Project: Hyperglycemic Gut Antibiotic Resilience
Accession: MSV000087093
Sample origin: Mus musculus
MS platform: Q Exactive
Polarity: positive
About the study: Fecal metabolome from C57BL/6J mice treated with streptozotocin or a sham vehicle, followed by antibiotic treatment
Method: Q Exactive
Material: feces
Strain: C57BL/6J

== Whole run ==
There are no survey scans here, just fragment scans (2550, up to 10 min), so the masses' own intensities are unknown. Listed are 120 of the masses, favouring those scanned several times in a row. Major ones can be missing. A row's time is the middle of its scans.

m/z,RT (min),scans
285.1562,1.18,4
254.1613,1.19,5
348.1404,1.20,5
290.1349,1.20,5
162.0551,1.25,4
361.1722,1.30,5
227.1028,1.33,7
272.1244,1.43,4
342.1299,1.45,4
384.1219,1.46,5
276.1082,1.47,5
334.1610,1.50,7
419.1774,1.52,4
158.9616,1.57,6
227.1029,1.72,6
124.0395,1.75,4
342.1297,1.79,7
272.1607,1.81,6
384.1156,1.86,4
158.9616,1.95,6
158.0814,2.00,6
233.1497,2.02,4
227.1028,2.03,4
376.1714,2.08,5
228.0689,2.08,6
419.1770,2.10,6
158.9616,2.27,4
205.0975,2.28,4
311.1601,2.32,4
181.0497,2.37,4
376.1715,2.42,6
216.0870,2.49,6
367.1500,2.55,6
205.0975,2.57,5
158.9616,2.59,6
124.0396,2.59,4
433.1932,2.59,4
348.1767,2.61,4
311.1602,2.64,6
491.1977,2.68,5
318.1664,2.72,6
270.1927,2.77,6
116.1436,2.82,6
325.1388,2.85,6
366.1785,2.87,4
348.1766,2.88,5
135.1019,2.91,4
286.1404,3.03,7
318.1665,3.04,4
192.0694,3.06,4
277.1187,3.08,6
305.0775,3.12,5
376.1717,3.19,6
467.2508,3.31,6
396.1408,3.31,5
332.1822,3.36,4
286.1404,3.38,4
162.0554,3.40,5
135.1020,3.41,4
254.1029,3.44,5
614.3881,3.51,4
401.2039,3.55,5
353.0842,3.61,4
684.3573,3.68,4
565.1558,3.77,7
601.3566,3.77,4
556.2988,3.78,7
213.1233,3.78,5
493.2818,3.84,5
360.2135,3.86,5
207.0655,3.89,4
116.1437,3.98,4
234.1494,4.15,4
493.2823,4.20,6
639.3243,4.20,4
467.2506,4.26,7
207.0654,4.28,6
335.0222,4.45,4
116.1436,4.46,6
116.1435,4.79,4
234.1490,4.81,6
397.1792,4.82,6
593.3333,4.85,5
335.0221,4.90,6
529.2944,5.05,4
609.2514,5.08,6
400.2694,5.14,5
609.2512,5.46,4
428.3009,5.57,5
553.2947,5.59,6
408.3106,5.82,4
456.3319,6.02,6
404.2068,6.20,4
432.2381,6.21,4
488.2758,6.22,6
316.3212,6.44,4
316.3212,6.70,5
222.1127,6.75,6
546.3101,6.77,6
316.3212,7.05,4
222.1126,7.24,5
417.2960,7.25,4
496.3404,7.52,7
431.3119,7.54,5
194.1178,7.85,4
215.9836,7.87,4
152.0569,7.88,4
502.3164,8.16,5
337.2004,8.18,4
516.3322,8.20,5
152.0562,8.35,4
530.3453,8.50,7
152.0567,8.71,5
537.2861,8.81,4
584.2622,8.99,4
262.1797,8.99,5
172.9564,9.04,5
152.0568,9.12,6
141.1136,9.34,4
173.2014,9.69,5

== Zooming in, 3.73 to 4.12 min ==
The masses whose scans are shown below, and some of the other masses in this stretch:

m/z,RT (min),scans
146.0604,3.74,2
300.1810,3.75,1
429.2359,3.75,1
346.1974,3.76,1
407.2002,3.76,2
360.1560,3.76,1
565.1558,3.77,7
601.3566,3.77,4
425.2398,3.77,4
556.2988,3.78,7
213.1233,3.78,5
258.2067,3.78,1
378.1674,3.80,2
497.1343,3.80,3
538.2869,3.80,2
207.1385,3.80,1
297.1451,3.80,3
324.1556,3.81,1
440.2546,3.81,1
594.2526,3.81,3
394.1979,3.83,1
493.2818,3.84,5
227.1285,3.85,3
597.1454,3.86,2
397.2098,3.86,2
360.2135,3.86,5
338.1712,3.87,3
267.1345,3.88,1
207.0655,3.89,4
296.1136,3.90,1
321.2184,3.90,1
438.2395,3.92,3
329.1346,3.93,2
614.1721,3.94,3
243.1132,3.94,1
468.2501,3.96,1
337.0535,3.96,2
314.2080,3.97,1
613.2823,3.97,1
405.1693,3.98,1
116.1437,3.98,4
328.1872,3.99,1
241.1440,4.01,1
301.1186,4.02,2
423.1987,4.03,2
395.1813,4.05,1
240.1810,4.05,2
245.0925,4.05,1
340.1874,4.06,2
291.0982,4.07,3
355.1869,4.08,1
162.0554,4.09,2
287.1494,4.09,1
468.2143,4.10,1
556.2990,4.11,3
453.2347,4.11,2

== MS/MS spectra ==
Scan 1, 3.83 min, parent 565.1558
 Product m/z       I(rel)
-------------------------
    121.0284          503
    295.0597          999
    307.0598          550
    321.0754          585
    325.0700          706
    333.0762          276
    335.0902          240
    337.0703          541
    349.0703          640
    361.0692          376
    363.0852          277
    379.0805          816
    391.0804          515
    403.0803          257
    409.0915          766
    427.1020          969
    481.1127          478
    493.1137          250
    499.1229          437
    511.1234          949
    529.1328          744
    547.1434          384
[M+H]+, C26H28O14, O=c1cc(-c2ccc(O)cc2)oc2c(C3OC(CO)C(O)C(O)C3O)c(O)c(C3OCC(O)C(O)C3O)c(O)c12, Isoschaftoside [level 2] The spectrum does not separate it from Schaftoside (O=c1cc(-c2ccc(O)cc2)oc2c(C3OCC(O)C(O)C3O)c(O)c(C3OC(CO)C(O)C(O)C3O)c(O)c12). (Phenylpropanoids and polyketides / Flavonoids).
Peak assignments:
  121.0284 C7H5O2+
  295.0597 C17H11O5+
  307.0598 C18H11O5+
  321.0754 C19H13O5+
  325.0700 C18H13O6+
  335.0902 C20H15O5+
  337.0703 C19H13O6+
  403.0803 C23H15O7+
  427.1020 C22H19O9+
  481.1127 C25H21O10+
  493.1137 C26H21O10+
  499.1229 C25H23O11+
  511.1234 C26H23O11+
  529.1328 C26H25O12+
  547.1434 C26H27O13+

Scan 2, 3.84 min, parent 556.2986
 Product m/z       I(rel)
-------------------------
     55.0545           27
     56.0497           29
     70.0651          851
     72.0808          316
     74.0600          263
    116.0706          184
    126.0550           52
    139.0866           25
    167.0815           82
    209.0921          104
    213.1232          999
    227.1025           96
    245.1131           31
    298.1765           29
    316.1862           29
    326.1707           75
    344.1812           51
Ion C25H42N5O9+, likely [M+H]+ of C25H41N5O9; structure open. Likely class: Polypeptides.
Structure candidates for C25H41N5O9 [M+H]+, most likely first:
  CC(=O)NC(C(=O)NC(C(=O)NC(C(=O)N1CCCC1C(=O)N1CCCC1C(=O)O)C(C)C)C(C)O)C(C)O (in silico): 0.20
  not listed: 0.80
Peak assignments:
  70.0651 C4H8N+
  72.0808 C4H10N+
  74.0600 C3H8NO+
  116.0706 C5H10NO2+
  126.0550 C6H8NO2+
  167.0815 C8H11N2O2+
  209.0921 C10H13N2O3+
  213.1232 C10H17N2O3+
  227.1025 C10H15N2O4+
  326.1707 C15H24N3O5+
  344.1812 C15H26N3O6+

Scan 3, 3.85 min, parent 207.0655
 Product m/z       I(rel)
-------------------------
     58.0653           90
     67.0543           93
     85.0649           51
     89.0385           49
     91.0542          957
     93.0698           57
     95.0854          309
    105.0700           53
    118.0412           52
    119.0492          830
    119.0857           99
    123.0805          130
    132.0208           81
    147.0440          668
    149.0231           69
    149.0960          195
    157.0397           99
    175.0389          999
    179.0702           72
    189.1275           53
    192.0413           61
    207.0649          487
Composition C11H11O4+; not identified further. Likely class: Cinnamic acids and derivatives.
Peak assignments:
  67.0543 C5H7+
  89.0385 C7H5+
  91.0542 C7H7+
  93.0698 C7H9+
  105.0700 C8H9+
  119.0492 C8H7O+
  119.0857 C9H11+
  123.0805 C8H11O+
  147.0440 C9H7O2+
  149.0231 C8H5O3+
  175.0389 C10H7O3+
  179.0702 C10H11O3+
  207.0649 precursor

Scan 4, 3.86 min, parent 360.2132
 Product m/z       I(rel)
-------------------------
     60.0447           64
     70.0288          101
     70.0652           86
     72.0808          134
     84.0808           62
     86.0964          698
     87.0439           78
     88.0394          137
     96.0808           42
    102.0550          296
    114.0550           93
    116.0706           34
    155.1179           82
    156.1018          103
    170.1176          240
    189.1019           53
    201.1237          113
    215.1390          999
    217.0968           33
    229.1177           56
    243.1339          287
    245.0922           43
Ion C16H30N3O6+, likely [M+H]+ of C16H29N3O6; structure open.
Peak assignments:
  60.0447 C2H6NO+
  70.0288 C3H4NO+
  70.0652 C4H8N+
  72.0808 C4H10N+
  84.0808 C5H10N+
  86.0964 C5H12N+
  87.0439 C4H7O2+
  88.0394 C3H6NO2+
  96.0808 C6H10N+
  102.0550 C4H8NO2+
  114.0550 C5H8NO2+
  155.1179 C8H15N2O+
  156.1018 C8H14NO2+
  170.1176 C9H16NO2+
  189.1019 C11H13N2O+
  201.1237 C9H17N2O3+
  215.1390 C10H19N2O3+
  229.1177 C10H17N2O4+
  243.1339 C11H19N2O4+

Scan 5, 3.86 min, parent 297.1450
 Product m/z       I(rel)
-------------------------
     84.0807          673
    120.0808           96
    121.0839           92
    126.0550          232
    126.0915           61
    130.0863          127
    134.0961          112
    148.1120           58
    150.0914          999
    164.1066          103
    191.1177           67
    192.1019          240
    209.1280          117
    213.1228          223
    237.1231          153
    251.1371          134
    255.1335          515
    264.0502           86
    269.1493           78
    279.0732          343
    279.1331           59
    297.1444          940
Ion C14H21N2O5+, likely [M+H]+ of C14H20N2O5; structure open. Likely class: Carboxylic acids and derivatives.
Peak assignments:
  84.0807 C5H10N+
  120.0808 C8H10N+
  126.0550 C6H8NO2+
  126.0915 C7H12NO+
  130.0863 C6H12NO2+
  134.0961 C9H12N+
  148.1120 C10H14N+
  150.0914 C9H12NO+
  164.1066 C10H14NO+
  191.1177 C11H15N2O+
  192.1019 C11H14NO2+
  209.1280 C11H17N2O2+
  213.1228 C10H17N2O3+
  237.1231 C12H17N2O3+
  255.1335 C12H19N2O4+
  269.1493 C13H21N2O4+
  279.1331 C14H19N2O4+
  297.1444 precursor

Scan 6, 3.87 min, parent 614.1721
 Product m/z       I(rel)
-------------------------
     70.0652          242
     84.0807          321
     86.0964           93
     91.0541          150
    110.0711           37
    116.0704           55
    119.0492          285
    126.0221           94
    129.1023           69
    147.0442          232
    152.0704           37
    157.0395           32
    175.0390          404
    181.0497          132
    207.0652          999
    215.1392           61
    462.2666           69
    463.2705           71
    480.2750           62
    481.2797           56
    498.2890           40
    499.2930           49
Composition C26H32NO16+; not identified further.
Peak assignments:
  91.0541 C7H7+
  119.0492 C8H7O+
  147.0442 C9H7O2+
  175.0390 C10H7O3+
  181.0497 C9H9O4+
  207.0652 C11H11O4+

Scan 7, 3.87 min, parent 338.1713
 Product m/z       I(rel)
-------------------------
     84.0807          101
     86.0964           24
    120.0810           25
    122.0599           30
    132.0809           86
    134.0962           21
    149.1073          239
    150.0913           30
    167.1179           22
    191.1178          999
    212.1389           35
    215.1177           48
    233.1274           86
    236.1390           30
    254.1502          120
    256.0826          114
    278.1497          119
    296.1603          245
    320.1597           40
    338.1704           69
Composition C16H24N3O5+; not identified further. Likely class: Carboxylic acids and derivatives.
Peak assignments:
  84.0807 C5H10N+
  132.0809 C9H10N+
  149.1073 C9H13N2+
  191.1178 C11H15N2O+
  215.1177 C13H15N2O+
  254.1502 C12H20N3O3+
  278.1497 C14H20N3O3+
  296.1603 C14H22N3O4+
  320.1597 C16H22N3O4+
  338.1704 precursor

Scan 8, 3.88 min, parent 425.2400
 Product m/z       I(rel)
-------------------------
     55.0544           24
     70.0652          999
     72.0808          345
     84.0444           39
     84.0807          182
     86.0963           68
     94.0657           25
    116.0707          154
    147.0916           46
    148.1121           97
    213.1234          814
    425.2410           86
Composition C20H33N4O6+; not identified further. Likely class: Polypeptides.
Peak assignments:
  70.0652 C4H8N+
  72.0808 C4H10N+
  84.0807 C5H10N+
  86.0963 C5H12N+
  116.0707 C5H10NO2+
  147.0916 C9H11N2+
  148.1121 C10H14N+
  213.1234 C10H17N2O3+
  425.2410 precursor

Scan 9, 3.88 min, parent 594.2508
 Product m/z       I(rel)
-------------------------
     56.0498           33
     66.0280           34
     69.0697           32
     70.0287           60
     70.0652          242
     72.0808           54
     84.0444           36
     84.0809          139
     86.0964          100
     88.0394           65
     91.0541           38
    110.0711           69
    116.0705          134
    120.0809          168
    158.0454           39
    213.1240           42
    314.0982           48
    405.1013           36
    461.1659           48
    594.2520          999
Elutes with scan 2, and together they fit one molecule, C25H41N5O9, as [M+H]+ there and [M+K]+ here. Going by this scan only: C24H40N3O14+ fits the precursor's mass; [M+H]+ of C24H39N3O14. Structure not assigned.
Peak assignments:
  56.0498 C3H6N+
  69.0697 C5H9+
  70.0287 C3H4NO+
  70.0652 C4H8N+
  72.0808 C4H10N+
  84.0444 C4H6NO+
  84.0809 C5H10N+
  86.0964 C5H12N+
  88.0394 C3H6NO2+
  91.0541 C7H7+
  110.0711 C5H8N3+
  116.0705 C5H10NO2+
  120.0809 C8H10N+
  158.0454 C6H8NO4+
  213.1240 C10H17N2O3+
  314.0982 C12H16N3O7+
  461.1659 C20H29O12+
  594.2520 precursor

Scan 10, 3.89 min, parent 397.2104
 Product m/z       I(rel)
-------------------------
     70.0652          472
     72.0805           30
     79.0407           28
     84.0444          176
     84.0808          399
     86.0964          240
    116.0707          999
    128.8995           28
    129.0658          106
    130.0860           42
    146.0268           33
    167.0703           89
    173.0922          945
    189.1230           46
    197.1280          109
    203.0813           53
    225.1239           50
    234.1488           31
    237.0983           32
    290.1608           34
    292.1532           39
Ion C18H29N4O6+, likely [M+H]+ of C18H28N4O6; structure open. Likely class: Polypeptides.
Structure candidates for C18H28N4O6 [M+H]+, most likely first:
  CCC(C)C(NC(=O)C1CCC(=O)N1)C(=O)NCC(=O)N1CCCC1C(=O)O (in silico): 0.19
  CC(C)CC(NC(=O)C1CCC(=O)N1)C(=O)NCC(=O)N1CCCC1C(=O)O: 0.05
  not listed: 0.76
Peak assignments:
  70.0652 C4H8N+
  84.0444 C4H6NO+
  84.0808 C5H10N+
  86.0964 C5H12N+
  116.0707 C5H10NO2+
  129.0658 C5H9N2O2+
  130.0860 C6H12NO2+
  167.0703 C9H11O3+
  173.0922 C7H13N2O3+
  189.1230 C8H17N2O3+
  197.1280 C10H17N2O2+
  203.0813 C11H11N2O2+
  225.1239 C11H17N2O3+

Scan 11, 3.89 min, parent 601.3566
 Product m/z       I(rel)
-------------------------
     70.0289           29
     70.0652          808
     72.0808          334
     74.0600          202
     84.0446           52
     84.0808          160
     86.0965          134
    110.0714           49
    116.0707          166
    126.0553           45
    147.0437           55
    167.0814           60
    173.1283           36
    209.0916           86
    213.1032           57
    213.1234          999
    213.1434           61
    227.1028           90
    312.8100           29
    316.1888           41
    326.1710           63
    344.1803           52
Ion formula probably C27H49N6O9+.
Peak assignments:
  70.0652 C4H8N+
  72.0808 C4H10N+
  74.0600 C3H8NO+
  84.0446 C4H6NO+
  84.0808 C5H10N+
  86.0965 C5H12N+
  110.0714 C5H8N3+
  116.0707 C5H10NO2+
  126.0553 C6H8NO2+
  147.0437 C9H7O2+
  167.0814 C8H11N2O2+
  209.0916 C10H13N2O3+
  213.1032 C13H13N2O+
  213.1234 C10H17N2O3+
  227.1028 C10H15N2O4+
  326.1710 C15H24N3O5+

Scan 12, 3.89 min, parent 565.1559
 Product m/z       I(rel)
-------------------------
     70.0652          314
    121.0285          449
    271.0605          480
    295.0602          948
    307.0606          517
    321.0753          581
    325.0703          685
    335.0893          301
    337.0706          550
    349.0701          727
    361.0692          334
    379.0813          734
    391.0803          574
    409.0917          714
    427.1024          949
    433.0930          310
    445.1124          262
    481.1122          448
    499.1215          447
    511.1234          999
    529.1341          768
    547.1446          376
Isoschaftoside, C26H28O14, [M+H]+, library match (level 2). SMILES O=c1cc(-c2ccc(O)cc2)oc2c(C3OC(CO)C(O)C(O)C3O)c(O)c(C3OCC(O)C(O)C3O)c(O)c12. Class: Flavonoids.
Peak assignments:
  121.0285 C7H5O2+
  295.0602 C17H11O5+
  307.0606 C18H11O5+
  321.0753 C19H13O5+
  325.0703 C18H13O6+
  337.0706 C19H13O6+
  427.1024 C22H19O9+
  433.0930 C24H17O8+
  445.1124 C22H21O10+
  481.1122 C25H21O10+
  511.1234 C26H23O11+
  529.1341 C26H25O12+
  547.1446 C26H27O13+

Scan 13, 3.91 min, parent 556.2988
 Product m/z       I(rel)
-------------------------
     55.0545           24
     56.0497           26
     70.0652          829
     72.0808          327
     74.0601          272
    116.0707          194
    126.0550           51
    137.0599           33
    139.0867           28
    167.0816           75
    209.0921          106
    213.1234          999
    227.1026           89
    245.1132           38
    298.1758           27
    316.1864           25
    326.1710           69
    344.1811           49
Ion C25H42N5O9+, likely [M+H]+ of C25H41N5O9; structure open. Likely class: Polypeptides.
Structure candidates for C25H41N5O9 [M+H]+, most likely first:
  CC(=O)NC(C(=O)NC(C(=O)NC(C(=O)N1CCCC1C(=O)N1CCCC1C(=O)O)C(C)C)C(C)O)C(C)O (in silico): 0.20
  not listed: 0.80
Peak assignments:
  70.0652 C4H8N+
  72.0808 C4H10N+
  74.0601 C3H8NO+
  116.0707 C5H10NO2+
  126.0550 C6H8NO2+
  167.0816 C8H11N2O2+
  209.0921 C10H13N2O3+
  213.1234 C10H17N2O3+
  227.1026 C10H15N2O4+
  326.1710 C15H24N3O5+
  344.1811 C15H26N3O6+

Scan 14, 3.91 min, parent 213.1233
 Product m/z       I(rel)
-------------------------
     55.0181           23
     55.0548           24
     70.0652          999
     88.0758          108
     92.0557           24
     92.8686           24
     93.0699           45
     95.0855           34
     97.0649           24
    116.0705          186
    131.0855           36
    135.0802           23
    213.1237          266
Composition C10H17N2O3+; not identified further. Likely class: Carboxylic acids and derivatives.
Peak assignments:
  70.0652 C4H8N+
  88.0758 C4H10NO+
  93.0699 C7H9+
  116.0705 C5H10NO2+
  213.1237 precursor

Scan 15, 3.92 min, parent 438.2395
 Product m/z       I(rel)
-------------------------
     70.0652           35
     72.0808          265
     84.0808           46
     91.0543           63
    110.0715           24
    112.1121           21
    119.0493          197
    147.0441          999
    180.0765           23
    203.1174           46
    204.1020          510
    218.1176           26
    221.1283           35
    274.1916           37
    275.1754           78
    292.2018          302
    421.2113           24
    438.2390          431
Level 3: C25H31N3O4 | [M+H]+ | Dicoumaroyl Spermidine or isomer | O=C(C=Cc1ccc(O)cc1)NCCCCNCCCNC(=O)C=Cc1ccc(O)cc1. Belongs to Benzenoids > Benzene and substituted derivatives.
Peak assignments:
  72.0808 C4H10N+
  119.0493 C8H7O+
  147.0441 C9H7O2+
  203.1174 C12H15N2O+
  204.1020 C12H14NO2+
  221.1283 C12H17N2O2+
  274.1916 C16H24N3O+
  275.1754 C16H23N2O2+
  292.2018 C16H26N3O2+
  421.2113 C25H29N2O4+
  438.2390 precursor

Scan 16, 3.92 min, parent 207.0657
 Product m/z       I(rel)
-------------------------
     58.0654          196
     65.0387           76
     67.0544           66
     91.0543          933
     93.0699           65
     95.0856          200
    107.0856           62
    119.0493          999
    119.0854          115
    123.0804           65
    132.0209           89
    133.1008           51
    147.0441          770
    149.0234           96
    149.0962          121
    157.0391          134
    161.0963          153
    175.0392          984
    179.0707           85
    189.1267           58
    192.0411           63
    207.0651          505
Composition C11H11O4+; not identified further. Likely class: Cinnamic acids and derivatives. Possibly formed in the source.
Peak assignments:
  65.0387 C5H5+
  67.0544 C5H7+
  91.0543 C7H7+
  93.0699 C7H9+
  107.0856 C8H11+
  119.0493 C8H7O+
  119.0854 C9H11+
  123.0804 C8H11O+
  147.0441 C9H7O2+
  149.0234 C8H5O3+
  175.0392 C10H7O3+
  179.0707 C10H11O3+
  207.0651 precursor

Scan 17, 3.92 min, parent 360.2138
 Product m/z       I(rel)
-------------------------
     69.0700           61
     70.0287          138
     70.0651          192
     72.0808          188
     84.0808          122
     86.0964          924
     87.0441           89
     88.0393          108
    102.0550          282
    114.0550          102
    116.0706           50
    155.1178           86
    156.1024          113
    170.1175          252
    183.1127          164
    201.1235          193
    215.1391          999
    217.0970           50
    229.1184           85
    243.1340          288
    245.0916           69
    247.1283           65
Ion C16H30N3O6+, likely [M+H]+ of C16H29N3O6; structure open.
Peak assignments:
  69.0700 C5H9+
  70.0287 C3H4NO+
  70.0651 C4H8N+
  72.0808 C4H10N+
  84.0808 C5H10N+
  86.0964 C5H12N+
  87.0441 C4H7O2+
  88.0393 C3H6NO2+
  102.0550 C4H8NO2+
  114.0550 C5H8NO2+
  116.0706 C5H10NO2+
  155.1178 C8H15N2O+
  156.1024 C8H14NO2+
  170.1175 C9H16NO2+
  183.1127 C9H15N2O2+
  201.1235 C9H17N2O3+
  215.1391 C10H19N2O3+
  229.1184 C10H17N2O4+
  243.1340 C11H19N2O4+
  247.1283 C10H19N2O5+

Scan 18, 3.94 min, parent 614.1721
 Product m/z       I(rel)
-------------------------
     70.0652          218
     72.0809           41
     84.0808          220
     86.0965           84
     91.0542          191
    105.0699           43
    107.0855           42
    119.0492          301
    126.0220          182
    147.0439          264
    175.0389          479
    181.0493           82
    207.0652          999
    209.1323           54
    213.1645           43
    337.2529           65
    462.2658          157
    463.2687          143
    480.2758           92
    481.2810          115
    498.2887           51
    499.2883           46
Composition C26H32NO16+; not identified further.
Peak assignments:
  91.0542 C7H7+
  105.0699 C8H9+
  107.0855 C8H11+
  119.0492 C8H7O+
  147.0439 C9H7O2+
  175.0389 C10H7O3+
  181.0493 C9H9O4+
  207.0652 C11H11O4+
  209.1323 C16H17+
  213.1645 C16H21+

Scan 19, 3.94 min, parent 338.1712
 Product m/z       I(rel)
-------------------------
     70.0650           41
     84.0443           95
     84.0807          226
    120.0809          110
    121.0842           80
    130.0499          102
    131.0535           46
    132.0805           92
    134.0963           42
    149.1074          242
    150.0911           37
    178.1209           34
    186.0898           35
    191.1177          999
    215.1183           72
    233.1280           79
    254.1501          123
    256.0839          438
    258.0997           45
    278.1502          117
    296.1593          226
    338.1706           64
Composition C16H24N3O5+; not identified further. Likely class: Carboxylic acids and derivatives.
Peak assignments:
  70.0650 C4H8N+
  84.0443 C4H6NO+
  84.0807 C5H10N+
  120.0809 C8H10N+
  130.0499 C5H8NO3+
  132.0805 C9H10N+
  134.0963 C9H12N+
  149.1074 C9H13N2+
  191.1177 C11H15N2O+
  215.1183 C13H15N2O+
  233.1280 C13H17N2O2+
  254.1501 C12H20N3O3+
  256.0839 C14H12N2O3+•
  278.1502 C14H20N3O3+
  338.1706 precursor

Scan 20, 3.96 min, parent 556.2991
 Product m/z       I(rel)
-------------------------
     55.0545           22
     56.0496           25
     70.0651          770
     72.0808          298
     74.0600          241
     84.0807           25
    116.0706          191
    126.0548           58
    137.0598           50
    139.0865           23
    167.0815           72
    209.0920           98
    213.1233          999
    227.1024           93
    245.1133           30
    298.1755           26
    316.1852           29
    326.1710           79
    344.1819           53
Ion C25H42N5O9+, likely [M+H]+ of C25H41N5O9; structure open. Likely class: Polypeptides.
Structure candidates for C25H41N5O9 [M+H]+, most likely first:
  CC(=O)NC(C(=O)NC(C(=O)NC(C(=O)N1CCCC1C(=O)N1CCCC1C(=O)O)C(C)C)C(C)O)C(C)O (in silico): 0.20
  not listed: 0.80
Peak assignments:
  70.0651 C4H8N+
  72.0808 C4H10N+
  74.0600 C3H8NO+
  116.0706 C5H10NO2+
  126.0548 C6H8NO2+
  137.0598 C8H9O2+
  167.0815 C8H11N2O2+
  209.0920 C10H13N2O3+
  213.1233 C10H17N2O3+
  227.1024 C10H15N2O4+
  326.1710 C15H24N3O5+
  344.1819 C15H26N3O6+

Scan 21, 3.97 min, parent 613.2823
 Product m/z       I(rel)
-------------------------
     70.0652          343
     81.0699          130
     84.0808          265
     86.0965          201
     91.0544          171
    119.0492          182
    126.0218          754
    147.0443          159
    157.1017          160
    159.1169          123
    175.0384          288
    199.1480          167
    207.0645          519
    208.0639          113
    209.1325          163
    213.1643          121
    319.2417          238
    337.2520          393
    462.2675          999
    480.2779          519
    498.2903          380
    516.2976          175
Composition C26H49N2O10S2+; not identified further. Likely class: Steroids and steroid derivatives.
Peak assignments:
  70.0652 C4H8N+
  81.0699 C6H9+
  84.0808 C5H10N+
  86.0965 C5H12N+
  91.0544 C7H7+
  119.0492 C8H7O+
  126.0218 C2H8NO3S+
  147.0443 C9H7O2+
  157.1017 C12H13+
  159.1169 C12H15+
  175.0384 C10H7O3+
  199.1480 C15H19+
  207.0645 C11H11O4+
  208.0639 C7H14NO4S+
  213.1643 C16H21+
  498.2903 C23H48NO6S2+
  516.2976 C26H46NO7S+

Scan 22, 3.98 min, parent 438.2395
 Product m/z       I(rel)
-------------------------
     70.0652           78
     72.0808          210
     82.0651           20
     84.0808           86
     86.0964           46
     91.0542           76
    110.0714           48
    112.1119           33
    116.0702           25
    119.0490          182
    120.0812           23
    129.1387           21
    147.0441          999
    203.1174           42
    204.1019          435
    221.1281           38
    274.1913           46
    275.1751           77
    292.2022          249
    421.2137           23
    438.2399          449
C25H31N3O4, [M+H]+: Dicoumaroyl Spermidine or an isomer (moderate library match). O=C(C=Cc1ccc(O)cc1)NCCCCNCCCNC(=O)C=Cc1ccc(O)cc1. (Benzenoids / Benzene and substituted derivatives).
Peak assignments:
  72.0808 C4H10N+
  119.0490 C8H7O+
  129.1387 C7H17N2+
  147.0441 C9H7O2+
  203.1174 C12H15N2O+
  204.1019 C12H14NO2+
  221.1281 C12H17N2O2+
  274.1913 C16H24N3O+
  275.1751 C16H23N2O2+
  292.2022 C16H26N3O2+
  438.2399 precursor

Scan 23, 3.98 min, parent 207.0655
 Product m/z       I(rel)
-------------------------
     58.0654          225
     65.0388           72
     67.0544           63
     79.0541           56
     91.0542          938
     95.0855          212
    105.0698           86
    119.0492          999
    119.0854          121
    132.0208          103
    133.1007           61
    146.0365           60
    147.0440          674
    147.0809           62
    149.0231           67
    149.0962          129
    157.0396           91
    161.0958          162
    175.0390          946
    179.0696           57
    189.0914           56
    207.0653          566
Composition C11H11O4+; not identified further. Likely class: Cinnamic acids and derivatives. Possibly formed in the source.
Peak assignments:
  65.0388 C5H5+
  67.0544 C5H7+
  79.0541 C6H7+
  91.0542 C7H7+
  105.0698 C8H9+
  119.0492 C8H7O+
  119.0854 C9H11+
  147.0440 C9H7O2+
  149.0231 C8H5O3+
  175.0390 C10H7O3+
  179.0696 C10H11O3+
  207.0653 precursor

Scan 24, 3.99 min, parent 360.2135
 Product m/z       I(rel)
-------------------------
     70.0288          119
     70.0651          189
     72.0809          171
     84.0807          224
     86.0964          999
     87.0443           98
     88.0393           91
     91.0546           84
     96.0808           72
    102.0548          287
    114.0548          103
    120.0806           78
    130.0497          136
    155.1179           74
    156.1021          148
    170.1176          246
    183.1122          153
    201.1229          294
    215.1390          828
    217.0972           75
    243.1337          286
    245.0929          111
Ion C16H30N3O6+, likely [M+H]+ of C16H29N3O6; structure open.
Peak assignments:
  70.0288 C3H4NO+
  70.0651 C4H8N+
  72.0809 C4H10N+
  84.0807 C5H10N+
  86.0964 C5H12N+
  87.0443 C4H7O2+
  88.0393 C3H6NO2+
  91.0546 C7H7+
  96.0808 C6H10N+
  102.0548 C4H8NO2+
  114.0548 C5H8NO2+
  120.0806 C8H10N+
  130.0497 C5H8NO3+
  155.1179 C8H15N2O+
  156.1021 C8H14NO2+
  170.1176 C9H16NO2+
  183.1122 C9H15N2O2+
  201.1229 C9H17N2O3+
  215.1390 C10H19N2O3+
  243.1337 C11H19N2O4+

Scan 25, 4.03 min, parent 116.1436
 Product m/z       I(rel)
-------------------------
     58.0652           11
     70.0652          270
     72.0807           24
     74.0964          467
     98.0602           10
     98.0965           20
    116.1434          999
Ion C7H18N+, likely [M+H]+ of C7H17N; structure open. Likely class: Organonitrogen compounds.
Peak assignments:
  72.0807 C4H10N+
  74.0964 C4H12N+
  116.1434 precursor

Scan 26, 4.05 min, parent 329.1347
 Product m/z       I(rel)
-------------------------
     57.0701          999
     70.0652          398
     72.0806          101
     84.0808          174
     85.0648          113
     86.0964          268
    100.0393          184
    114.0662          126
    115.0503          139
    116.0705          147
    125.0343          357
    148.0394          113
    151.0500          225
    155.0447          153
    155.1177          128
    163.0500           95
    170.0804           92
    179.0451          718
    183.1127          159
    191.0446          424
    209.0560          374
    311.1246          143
Ion C14H21N2O7+, likely [M+H]+ of C14H20N2O7; structure open.
Peak assignments:
  57.0701 C4H9+
  70.0652 C4H8N+
  72.0806 C4H10N+
  84.0808 C5H10N+
  85.0648 C5H9O+
  86.0964 C5H12N+
  100.0393 C4H6NO2+
  115.0503 C4H7N2O2+
  116.0705 C5H10NO2+
  125.0343 C5H5N2O2+
  148.0394 C8H6NO2+
  151.0500 C7H7N2O2+
  155.0447 C6H7N2O3+
  155.1177 C8H15N2O+
  163.0500 C8H7N2O2+
  170.0804 C8H12NO3+
  179.0451 C8H7N2O3+
  183.1127 C9H15N2O2+
  209.0560 C9H9N2O4+
  311.1246 C14H19N2O6+

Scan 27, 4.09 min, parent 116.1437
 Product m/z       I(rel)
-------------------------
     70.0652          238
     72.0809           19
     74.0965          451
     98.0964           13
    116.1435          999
Ion C7H18N+, likely [M+H]+ of C7H17N; structure open. Likely class: Organonitrogen compounds.
Peak assignments:
  72.0809 C4H10N+
  74.0965 C4H12N+
  116.1435 precursor

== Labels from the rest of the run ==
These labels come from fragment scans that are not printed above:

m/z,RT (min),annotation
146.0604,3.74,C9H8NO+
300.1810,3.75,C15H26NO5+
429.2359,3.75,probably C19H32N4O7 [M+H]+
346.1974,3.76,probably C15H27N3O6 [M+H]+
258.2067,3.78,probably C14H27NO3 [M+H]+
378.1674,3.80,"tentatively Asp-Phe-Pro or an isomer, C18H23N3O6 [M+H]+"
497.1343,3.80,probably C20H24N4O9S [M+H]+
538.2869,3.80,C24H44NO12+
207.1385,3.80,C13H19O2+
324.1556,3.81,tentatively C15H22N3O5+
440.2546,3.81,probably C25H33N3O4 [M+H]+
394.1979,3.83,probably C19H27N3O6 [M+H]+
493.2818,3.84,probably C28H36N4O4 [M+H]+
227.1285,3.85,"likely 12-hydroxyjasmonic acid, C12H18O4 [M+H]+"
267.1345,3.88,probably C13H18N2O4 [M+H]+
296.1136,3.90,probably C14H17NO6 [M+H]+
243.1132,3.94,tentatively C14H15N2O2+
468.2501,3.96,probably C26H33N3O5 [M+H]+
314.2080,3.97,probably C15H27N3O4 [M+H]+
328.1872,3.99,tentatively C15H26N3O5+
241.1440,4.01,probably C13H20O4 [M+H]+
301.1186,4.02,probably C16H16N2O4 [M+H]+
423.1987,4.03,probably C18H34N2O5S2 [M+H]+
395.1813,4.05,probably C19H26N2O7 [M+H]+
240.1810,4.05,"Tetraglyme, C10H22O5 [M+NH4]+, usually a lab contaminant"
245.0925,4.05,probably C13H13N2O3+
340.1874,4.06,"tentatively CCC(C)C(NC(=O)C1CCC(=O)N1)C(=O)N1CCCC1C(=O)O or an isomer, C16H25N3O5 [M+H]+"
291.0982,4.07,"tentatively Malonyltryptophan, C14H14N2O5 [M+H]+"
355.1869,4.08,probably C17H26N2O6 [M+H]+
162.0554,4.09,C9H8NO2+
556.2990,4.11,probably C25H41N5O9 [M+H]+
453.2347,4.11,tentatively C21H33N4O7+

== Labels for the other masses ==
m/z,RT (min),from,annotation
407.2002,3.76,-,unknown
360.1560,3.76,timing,probably [M+H-H2O]+ of the molecule that gives 378.1674 (tentatively Asp-Phe-Pro or an isomer)
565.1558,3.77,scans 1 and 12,"putatively Isoschaftoside or an isomer, C26H28O14 [M+H]+"
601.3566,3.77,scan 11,tentatively C27H49N6O9+
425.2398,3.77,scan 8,C20H33N4O6+
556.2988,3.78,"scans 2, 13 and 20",probably C25H41N5O9 [M+H]+
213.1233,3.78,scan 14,C10H17N2O3+
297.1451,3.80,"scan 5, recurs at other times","probably C14H20N2O5 [M+H]+ (perhaps background, or a peak's tail)"
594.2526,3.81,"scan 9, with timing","probably C24H39N3O14 [M+H]+, though it may just be [M+K]+ of the molecule that gives 556.2988 (C25H41N5O9)"
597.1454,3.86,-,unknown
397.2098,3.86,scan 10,probably C18H28N4O6 [M+H]+
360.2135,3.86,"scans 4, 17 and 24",probably C16H29N3O6 [M+H]+
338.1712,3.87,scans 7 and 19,C16H24N3O5+
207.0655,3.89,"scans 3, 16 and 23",C11H11O4+
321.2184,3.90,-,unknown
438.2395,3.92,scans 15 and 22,"tentatively Dicoumaroyl Spermidine or an isomer, C25H31N3O4 [M+H]+"
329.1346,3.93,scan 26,probably C14H20N2O7 [M+H]+
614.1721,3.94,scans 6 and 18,C26H32NO16+
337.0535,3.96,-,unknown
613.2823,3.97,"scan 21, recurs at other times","C26H49N2O10S2+ (perhaps background, or a peak's tail)"
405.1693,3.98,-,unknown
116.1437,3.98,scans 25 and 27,probably C7H17N [M+H]+
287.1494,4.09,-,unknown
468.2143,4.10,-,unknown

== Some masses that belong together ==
- At 3.80 min, 2 masses probably come from one molecule, tentatively Asp-Phe-Pro or an isomer (C18H23N3O6): 378.1674 [M+H]+ and 360.1560 [M+H-H2O]+.